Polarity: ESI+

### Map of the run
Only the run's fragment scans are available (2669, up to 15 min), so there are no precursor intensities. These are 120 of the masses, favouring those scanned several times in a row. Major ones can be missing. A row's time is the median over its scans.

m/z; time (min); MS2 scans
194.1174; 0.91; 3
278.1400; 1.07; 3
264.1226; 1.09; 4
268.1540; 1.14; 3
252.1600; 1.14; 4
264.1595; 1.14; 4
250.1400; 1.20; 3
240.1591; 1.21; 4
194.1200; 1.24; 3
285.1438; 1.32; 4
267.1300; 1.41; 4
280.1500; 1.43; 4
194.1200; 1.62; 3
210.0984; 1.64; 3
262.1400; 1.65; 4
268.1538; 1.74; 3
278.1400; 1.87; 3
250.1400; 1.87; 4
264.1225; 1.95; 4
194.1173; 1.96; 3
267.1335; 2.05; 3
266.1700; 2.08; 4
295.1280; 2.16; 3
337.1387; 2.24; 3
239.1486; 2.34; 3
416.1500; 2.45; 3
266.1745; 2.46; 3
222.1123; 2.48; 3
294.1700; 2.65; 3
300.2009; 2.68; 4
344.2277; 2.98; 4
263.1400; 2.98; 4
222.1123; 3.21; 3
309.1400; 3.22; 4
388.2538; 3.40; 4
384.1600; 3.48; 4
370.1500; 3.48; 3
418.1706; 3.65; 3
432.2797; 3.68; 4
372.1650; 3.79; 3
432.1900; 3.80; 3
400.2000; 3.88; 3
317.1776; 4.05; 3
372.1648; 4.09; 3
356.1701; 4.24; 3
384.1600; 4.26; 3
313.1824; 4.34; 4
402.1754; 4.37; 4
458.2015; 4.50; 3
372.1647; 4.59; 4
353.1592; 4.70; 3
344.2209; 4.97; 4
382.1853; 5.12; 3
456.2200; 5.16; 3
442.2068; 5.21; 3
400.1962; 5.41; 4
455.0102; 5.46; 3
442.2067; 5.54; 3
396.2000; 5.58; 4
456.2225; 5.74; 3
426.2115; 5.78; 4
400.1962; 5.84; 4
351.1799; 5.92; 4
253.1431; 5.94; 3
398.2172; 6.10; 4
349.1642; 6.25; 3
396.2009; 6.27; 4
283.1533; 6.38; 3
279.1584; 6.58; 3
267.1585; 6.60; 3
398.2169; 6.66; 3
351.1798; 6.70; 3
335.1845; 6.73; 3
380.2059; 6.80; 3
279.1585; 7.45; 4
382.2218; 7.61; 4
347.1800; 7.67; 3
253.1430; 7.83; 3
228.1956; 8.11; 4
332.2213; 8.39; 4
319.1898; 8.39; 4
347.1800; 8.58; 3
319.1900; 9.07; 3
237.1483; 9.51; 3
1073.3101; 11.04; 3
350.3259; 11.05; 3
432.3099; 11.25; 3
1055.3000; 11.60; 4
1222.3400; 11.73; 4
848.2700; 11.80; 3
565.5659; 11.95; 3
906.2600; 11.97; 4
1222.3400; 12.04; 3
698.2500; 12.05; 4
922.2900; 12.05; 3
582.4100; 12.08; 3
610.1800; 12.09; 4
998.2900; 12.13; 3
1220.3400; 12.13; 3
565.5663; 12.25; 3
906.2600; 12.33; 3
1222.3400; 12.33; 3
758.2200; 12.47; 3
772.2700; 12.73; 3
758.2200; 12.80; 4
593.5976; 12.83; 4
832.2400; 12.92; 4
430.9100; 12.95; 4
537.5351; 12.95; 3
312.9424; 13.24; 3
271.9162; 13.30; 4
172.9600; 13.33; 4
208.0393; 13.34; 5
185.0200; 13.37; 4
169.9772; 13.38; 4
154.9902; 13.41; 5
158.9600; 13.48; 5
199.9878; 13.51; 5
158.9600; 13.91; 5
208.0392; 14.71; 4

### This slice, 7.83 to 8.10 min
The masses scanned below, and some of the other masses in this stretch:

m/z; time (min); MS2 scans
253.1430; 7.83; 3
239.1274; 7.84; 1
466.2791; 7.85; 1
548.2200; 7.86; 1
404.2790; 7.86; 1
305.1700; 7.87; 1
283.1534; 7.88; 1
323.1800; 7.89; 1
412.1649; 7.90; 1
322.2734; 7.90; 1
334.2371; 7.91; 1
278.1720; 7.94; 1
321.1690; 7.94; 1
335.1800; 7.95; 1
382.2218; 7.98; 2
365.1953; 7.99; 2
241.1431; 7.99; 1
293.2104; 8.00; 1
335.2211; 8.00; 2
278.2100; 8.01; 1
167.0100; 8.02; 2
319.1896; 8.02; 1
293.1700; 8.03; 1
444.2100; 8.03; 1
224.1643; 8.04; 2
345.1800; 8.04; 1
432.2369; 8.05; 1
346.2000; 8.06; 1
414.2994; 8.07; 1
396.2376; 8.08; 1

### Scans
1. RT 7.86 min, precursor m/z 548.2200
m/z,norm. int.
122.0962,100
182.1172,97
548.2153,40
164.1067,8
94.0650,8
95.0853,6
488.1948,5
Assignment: Fragments with one fitting formula: 164.1067 C10H14NO+, 122.0962 C8H12N+, 95.0853 C7H11+, 94.0650 C6H8N+. Tentative formulas, best first: C20H38NO16+ 0.30. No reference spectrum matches.

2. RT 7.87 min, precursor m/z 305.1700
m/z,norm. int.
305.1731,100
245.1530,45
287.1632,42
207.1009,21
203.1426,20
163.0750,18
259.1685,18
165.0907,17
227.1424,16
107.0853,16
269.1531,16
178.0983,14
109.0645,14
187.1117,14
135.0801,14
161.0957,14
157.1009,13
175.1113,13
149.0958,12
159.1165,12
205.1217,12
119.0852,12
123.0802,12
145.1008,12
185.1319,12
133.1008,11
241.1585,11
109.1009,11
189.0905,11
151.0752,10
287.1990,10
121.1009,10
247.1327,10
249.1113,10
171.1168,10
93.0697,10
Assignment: Fragments with one fitting formula: 171.1168 C13H15+, 123.0802 C8H11O+, 109.1009 C8H13+, 109.0645 C7H9O+, 107.0853 C8H11+, 93.0697 C7H9+. Formula: undetermined. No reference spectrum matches.

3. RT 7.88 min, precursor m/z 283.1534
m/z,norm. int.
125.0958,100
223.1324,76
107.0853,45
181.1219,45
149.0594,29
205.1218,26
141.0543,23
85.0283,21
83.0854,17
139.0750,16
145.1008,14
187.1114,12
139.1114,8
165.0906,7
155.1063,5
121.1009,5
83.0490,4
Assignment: Likely formula C15H22O5 ([M+H]+, ion C15H23O5+). Confidence 0.89.
Peaks: 83.0490 C5H7O+ | 83.0854 C6H11+ | 85.0283 C4H5O2+ | 107.0853 C8H11+ | 125.0958 C8H13O+ | 139.0750 C8H11O2+ | 139.1114 C9H15O+ | 141.0543 C7H9O3+ | 149.0594 C9H9O2+ | 155.1063 C9H15O2+ | 165.0906 C10H13O2+ | 181.1219 C11H17O2+ | 187.1114 C13H15O+ | 205.1218 C13H17O2+ (C2H6O3 lost) | 223.1324 C13H19O3+ (C2H4O2 lost)

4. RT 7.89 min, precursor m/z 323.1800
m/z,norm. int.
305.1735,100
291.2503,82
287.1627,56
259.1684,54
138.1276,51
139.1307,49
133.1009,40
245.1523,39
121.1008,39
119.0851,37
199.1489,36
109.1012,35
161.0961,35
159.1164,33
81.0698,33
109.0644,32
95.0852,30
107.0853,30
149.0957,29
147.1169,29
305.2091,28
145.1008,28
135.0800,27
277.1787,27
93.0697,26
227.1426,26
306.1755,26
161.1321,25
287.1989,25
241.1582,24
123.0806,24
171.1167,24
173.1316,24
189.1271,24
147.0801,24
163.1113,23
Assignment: Fragments with one fitting formula: 173.1316 C13H17+, 171.1167 C13H15+, 163.1113 C11H15O+, 161.1321 C12H17+, 159.1164 C12H15+, 149.0957 C10H13O+, 147.1169 C11H15+, 138.1276 C9H16N+, 135.0800 C9H11O+, 123.0806 C8H11O+, 119.0851 C9H11+, 109.1012 C8H13+, 109.0644 C7H9O+, 107.0853 C8H11+, 95.0852 C7H11+, 93.0697 C7H9+, 81.0698 C6H9+. Formula: undetermined. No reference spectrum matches.

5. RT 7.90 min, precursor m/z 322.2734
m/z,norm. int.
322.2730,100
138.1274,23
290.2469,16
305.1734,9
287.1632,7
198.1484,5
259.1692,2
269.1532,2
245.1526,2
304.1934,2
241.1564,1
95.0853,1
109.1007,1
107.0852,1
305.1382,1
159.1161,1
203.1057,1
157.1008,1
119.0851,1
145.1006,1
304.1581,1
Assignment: Likely formula C20H35NO2 ([M+H]+, ion C20H36NO2+). Confidence 0.87.
Peaks: 95.0853 C7H11+ | 107.0852 C8H11+ | 109.1007 C8H13+ | 119.0851 C9H11+ | 138.1274 C9H16N+ | 157.1008 C12H13+ | 159.1161 C12H15+ | 198.1484 C11H20NO2+ | 290.2469 C19H32NO+ (CH4O lost) | 322.2730 C20H36NO2+ precursor
Structure candidates for C20H35NO2 [M+H]+, most likely first: 0.10 CCC(OC)C(C)=CCC(C)C=C1CN2CCCC2C(C)(O)C1 | 0.90 not listed

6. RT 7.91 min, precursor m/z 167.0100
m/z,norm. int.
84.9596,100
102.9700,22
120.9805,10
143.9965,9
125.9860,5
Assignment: Reads as calcium adduct ion (CaC3H8N2O2Na+). Confidence 0.86.

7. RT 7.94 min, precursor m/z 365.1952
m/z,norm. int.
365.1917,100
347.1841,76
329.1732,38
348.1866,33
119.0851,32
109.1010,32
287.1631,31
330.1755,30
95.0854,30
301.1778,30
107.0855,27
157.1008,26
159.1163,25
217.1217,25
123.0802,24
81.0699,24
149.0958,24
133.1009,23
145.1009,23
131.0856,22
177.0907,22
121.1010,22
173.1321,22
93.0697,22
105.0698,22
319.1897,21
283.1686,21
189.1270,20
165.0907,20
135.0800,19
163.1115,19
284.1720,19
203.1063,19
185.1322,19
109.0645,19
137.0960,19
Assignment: Losses from the precursor: H2O to 347.1841, 2 H2O to 329.1732, CH2O2 to 319.1897, C6H12O6 to 185.1322. Fragments with one fitting formula: 173.1321 C13H17+, 163.1115 C11H15O+, 159.1163 C12H15+, 157.1008 C12H13+, 149.0958 C10H13O+, 137.0960 C9H13O+, 131.0856 C10H11+, 123.0802 C8H11O+, 119.0851 C9H11+, 109.1010 C8H13+, 109.0645 C7H9O+, 107.0855 C8H11+, 105.0698 C8H9+, 95.0854 C7H11+, 93.0697 C7H9+, 81.0699 C6H9+. Formula: undetermined. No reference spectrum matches.

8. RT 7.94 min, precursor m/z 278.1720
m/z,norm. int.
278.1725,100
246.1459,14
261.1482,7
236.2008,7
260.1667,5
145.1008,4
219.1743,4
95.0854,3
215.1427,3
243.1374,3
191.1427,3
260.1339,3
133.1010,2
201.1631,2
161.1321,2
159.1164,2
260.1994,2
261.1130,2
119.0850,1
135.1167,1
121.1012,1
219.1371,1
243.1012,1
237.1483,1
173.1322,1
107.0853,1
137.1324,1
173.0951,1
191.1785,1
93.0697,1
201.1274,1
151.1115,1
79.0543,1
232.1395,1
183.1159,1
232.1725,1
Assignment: Losses from the precursor: CH4O to 246.1459. Fragments with one fitting formula: 151.1115 C10H15O+, 137.1324 C10H17+, 135.1167 C10H15+, 107.0853 C8H11+, 95.0854 C7H11+, 93.0697 C7H9+, 79.0543 C6H7+. Formula: undetermined. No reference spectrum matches.

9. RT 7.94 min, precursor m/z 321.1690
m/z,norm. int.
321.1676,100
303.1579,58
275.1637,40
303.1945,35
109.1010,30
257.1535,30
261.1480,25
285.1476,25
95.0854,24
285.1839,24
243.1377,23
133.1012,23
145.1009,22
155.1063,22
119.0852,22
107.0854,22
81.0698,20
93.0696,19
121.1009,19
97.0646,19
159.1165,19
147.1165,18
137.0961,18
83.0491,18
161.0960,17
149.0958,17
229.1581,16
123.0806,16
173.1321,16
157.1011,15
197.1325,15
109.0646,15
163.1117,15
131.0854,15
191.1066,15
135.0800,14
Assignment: Likely formula C18H24O5 ([M+H]+, ion C18H25O5+). Confidence 0.89.
Peaks: 81.0698 C6H9+ | 83.0491 C5H7O+ | 93.0696 C7H9+ | 95.0854 C7H11+ | 97.0646 C6H9O+ | 107.0854 C8H11+ | 109.0646 C7H9O+ | 109.1010 C8H13+ | 119.0852 C9H11+ | 123.0806 C8H11O+ | 131.0854 C10H11+ | 135.0800 C9H11O+ | 137.0961 C9H13O+ | 147.1165 C11H15+ | 149.0958 C10H13O+ | 155.1063 C9H15O2+ | 157.1011 C12H13+ | 159.1165 C12H15+ | 161.0960 C11H13O+ | 163.1117 C11H15O+ | 173.1321 C13H17+ | 191.1066 C12H15O2+ | 197.1325 C15H17+ | 229.1581 C16H21O+ (C2H4O4 lost) | 243.1377 C16H19O2+ (C2H6O3 lost) | 257.1535 C17H21O2+ (CH2O2 + H2O lost) | 261.1480 C16H21O3+ (C2H4O2 lost) | 275.1637 C17H23O3+ (CH2O2 lost) | 285.1476 C18H21O3+ (2 H2O lost) | 303.1579 C18H23O4+ (H2O lost) | 321.1676 C18H25O5+ precursor

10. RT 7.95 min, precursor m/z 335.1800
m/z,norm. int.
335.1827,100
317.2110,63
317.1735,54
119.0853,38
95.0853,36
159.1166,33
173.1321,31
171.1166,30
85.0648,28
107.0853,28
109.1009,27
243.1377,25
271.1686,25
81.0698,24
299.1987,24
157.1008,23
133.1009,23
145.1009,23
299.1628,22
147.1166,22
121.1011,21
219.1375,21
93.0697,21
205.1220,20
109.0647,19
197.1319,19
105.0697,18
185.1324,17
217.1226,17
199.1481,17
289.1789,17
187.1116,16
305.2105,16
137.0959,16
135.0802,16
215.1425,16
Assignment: Reads as calcium adduct ion (CaC14H33NO3S+). Confidence 0.52.

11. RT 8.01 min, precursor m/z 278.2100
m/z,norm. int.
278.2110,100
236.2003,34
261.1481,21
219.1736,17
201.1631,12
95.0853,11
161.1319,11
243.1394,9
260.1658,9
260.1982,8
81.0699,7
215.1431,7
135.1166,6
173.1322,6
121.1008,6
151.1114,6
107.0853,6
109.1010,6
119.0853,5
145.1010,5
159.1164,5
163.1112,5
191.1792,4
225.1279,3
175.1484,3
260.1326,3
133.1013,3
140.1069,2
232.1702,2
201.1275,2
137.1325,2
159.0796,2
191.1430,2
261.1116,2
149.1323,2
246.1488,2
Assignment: Likely formula C17H27NO2 ([M+H]+, ion C17H28NO2+). Confidence 0.89.
Peaks: 81.0699 C6H9+ | 95.0853 C7H11+ | 107.0853 C8H11+ | 109.1010 C8H13+ | 119.0853 C9H11+ | 135.1166 C10H15+ | 137.1325 C10H17+ | 140.1069 C8H14NO+ | 149.1323 C11H17+ | 151.1114 C10H15O+ | 159.1164 C12H15+ | 161.1319 C12H17+ | 163.1112 C11H15O+ | 173.1322 C13H17+ | 175.1484 C13H19+ | 191.1430 C13H19O+ (C4H9NO lost) | 191.1792 C14H23+ (C3H5NO2 lost) | 201.1275 C14H17O+ | 201.1631 C15H21+ (C2H7NO2 lost) | 215.1431 C15H19O+ | 219.1736 C15H23O+ (C2H5NO lost) | 232.1702 C15H22NO+ (C2H6O lost) | 236.2003 C15H26NO+ (C2H2O lost) | 278.2110 C17H28NO2+ precursor

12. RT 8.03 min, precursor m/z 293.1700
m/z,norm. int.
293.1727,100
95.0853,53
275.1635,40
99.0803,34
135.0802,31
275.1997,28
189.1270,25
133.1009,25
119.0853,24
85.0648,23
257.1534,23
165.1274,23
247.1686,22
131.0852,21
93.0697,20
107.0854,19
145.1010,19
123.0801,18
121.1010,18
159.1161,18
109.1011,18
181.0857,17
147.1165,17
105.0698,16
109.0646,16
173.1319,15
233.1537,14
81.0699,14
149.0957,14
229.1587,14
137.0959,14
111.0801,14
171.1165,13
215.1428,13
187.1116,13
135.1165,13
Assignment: Fragments with one fitting formula: 165.1274 C11H17O+, 135.1165 C10H15+, 123.0801 C8H11O+, 111.0801 C7H11O+, 109.1011 C8H13+, 107.0854 C8H11+, 105.0698 C8H9+, 99.0803 C6H11O+, 95.0853 C7H11+, 93.0697 C7H9+, 85.0648 C5H9O+, 81.0699 C6H9+. Formula: undetermined. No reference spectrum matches.

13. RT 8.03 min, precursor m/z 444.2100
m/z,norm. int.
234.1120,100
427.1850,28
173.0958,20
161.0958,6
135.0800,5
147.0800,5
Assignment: Likely CC(C)(c1ccc(OCC2CNC(=O)O2)cc1)c1ccc(OCC2CNC(=O)O2)cc1 (C23H26N2O6, [M+NH4]+). Confidence 0.73.
Peaks: 135.0800 C9H11O+ | 147.0800 C10H11O+ | 161.0958 C11H13O+ | 173.0958 C12H13O+ | 234.1120 C13H16NO3+ (*C(C)(C)c1ccc(OCC2CNC(=O)O2)cc1) | 427.1850 C23H27N2O6+ (NH3 lost)
Structure candidates for C23H26N2O6 [M+NH4]+, most likely first: 0.73 CC(C)(c1ccc(OCC2CNC(=O)O2)cc1)c1ccc(OCC2CNC(=O)O2)cc1 | 0.27 not listed

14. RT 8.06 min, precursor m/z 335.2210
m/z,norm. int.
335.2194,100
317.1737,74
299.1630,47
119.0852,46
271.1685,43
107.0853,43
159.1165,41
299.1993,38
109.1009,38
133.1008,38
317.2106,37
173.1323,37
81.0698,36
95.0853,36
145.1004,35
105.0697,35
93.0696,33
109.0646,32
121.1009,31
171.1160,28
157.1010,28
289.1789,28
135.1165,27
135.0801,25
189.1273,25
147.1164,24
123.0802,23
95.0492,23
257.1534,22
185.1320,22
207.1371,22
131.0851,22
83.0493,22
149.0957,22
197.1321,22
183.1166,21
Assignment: Ion formula probably C20H31O4+. Confidence 0.74.
Peaks: 81.0698 C6H9+ | 83.0493 C5H7O+ | 93.0696 C7H9+ | 95.0492 C6H7O+ | 95.0853 C7H11+ | 105.0697 C8H9+ | 107.0853 C8H11+ | 109.0646 C7H9O+ | 109.1009 C8H13+ | 119.0852 C9H11+ | 123.0802 C8H11O+ | 131.0851 C10H11+ | 135.0801 C9H11O+ | 135.1165 C10H15+ | 147.1164 C11H15+ | 149.0957 C10H13O+ | 157.1010 C12H13+ | 159.1165 C12H15+ | 171.1160 C13H15+ | 173.1323 C13H17+ | 183.1166 C14H15+ | 185.1320 C14H17+ | 189.1273 C13H17O+ | 207.1371 C13H19O2+ | 257.1534 C17H21O2+ | 271.1685 C18H23O2+ | 289.1789 C18H25O3+ (C2H6O lost) | 299.1993 C20H27O2+ (2 H2O lost) | 317.2106 C20H29O3+ (H2O lost) | 335.2194 C20H31O4+ precursor

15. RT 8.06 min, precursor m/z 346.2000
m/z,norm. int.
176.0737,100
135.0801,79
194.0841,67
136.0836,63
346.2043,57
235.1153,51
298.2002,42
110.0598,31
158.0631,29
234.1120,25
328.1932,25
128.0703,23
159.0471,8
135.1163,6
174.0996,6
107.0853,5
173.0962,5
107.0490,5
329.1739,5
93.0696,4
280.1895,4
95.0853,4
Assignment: Fragments with one fitting formula: 135.1163 C10H15+, 135.0801 C9H11O+, 128.0703 C6H10NO2+, 110.0598 C6H8NO+, 107.0853 C8H11+. Formula: undetermined. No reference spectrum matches.

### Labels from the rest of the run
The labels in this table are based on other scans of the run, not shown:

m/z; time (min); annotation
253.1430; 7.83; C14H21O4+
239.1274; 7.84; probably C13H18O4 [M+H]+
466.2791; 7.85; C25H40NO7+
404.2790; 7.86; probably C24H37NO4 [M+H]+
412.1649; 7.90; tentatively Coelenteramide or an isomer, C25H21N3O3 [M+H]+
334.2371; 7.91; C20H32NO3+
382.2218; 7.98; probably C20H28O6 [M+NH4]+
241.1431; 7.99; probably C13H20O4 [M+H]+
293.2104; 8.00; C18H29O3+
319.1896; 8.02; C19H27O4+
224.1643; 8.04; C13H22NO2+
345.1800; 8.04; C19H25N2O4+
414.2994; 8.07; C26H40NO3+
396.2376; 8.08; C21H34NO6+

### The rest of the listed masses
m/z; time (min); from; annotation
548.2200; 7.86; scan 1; unassigned
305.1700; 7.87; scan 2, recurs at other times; unassigned (perhaps background, or a peak's tail)
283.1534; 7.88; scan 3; probably C15H22O5 [M+H]+
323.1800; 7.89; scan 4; unassigned
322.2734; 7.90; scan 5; probably C20H35NO2 [M+H]+
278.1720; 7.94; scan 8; unassigned
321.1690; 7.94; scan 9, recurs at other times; probably C18H24O5 [M+H]+ (perhaps background, or a peak's tail)
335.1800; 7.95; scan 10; probably a calcium adduct ion
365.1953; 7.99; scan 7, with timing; probably [M+H]+ of the molecule that gives 382.2218 (C20H28O6)
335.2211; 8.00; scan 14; tentatively C20H31O4+
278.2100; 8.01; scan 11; probably C17H27NO2 [M+H]+
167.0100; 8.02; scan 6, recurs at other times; probably a calcium adduct ion (perhaps background, or a peak's tail)
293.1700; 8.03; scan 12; unassigned
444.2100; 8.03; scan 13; likely CC(C)(c1ccc(OCC2CNC(=O)O2)cc1)c1ccc(OCC2CNC(=O)O2)cc1, C23H26N2O6 [M+NH4]+, usually a lab contaminant
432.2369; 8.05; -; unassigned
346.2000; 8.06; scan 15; unassigned

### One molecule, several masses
- At 7.98 min, 2 masses probably come from one molecule, C20H28O6: 382.2218 [M+NH4]+ and 365.1953 [M+H]+.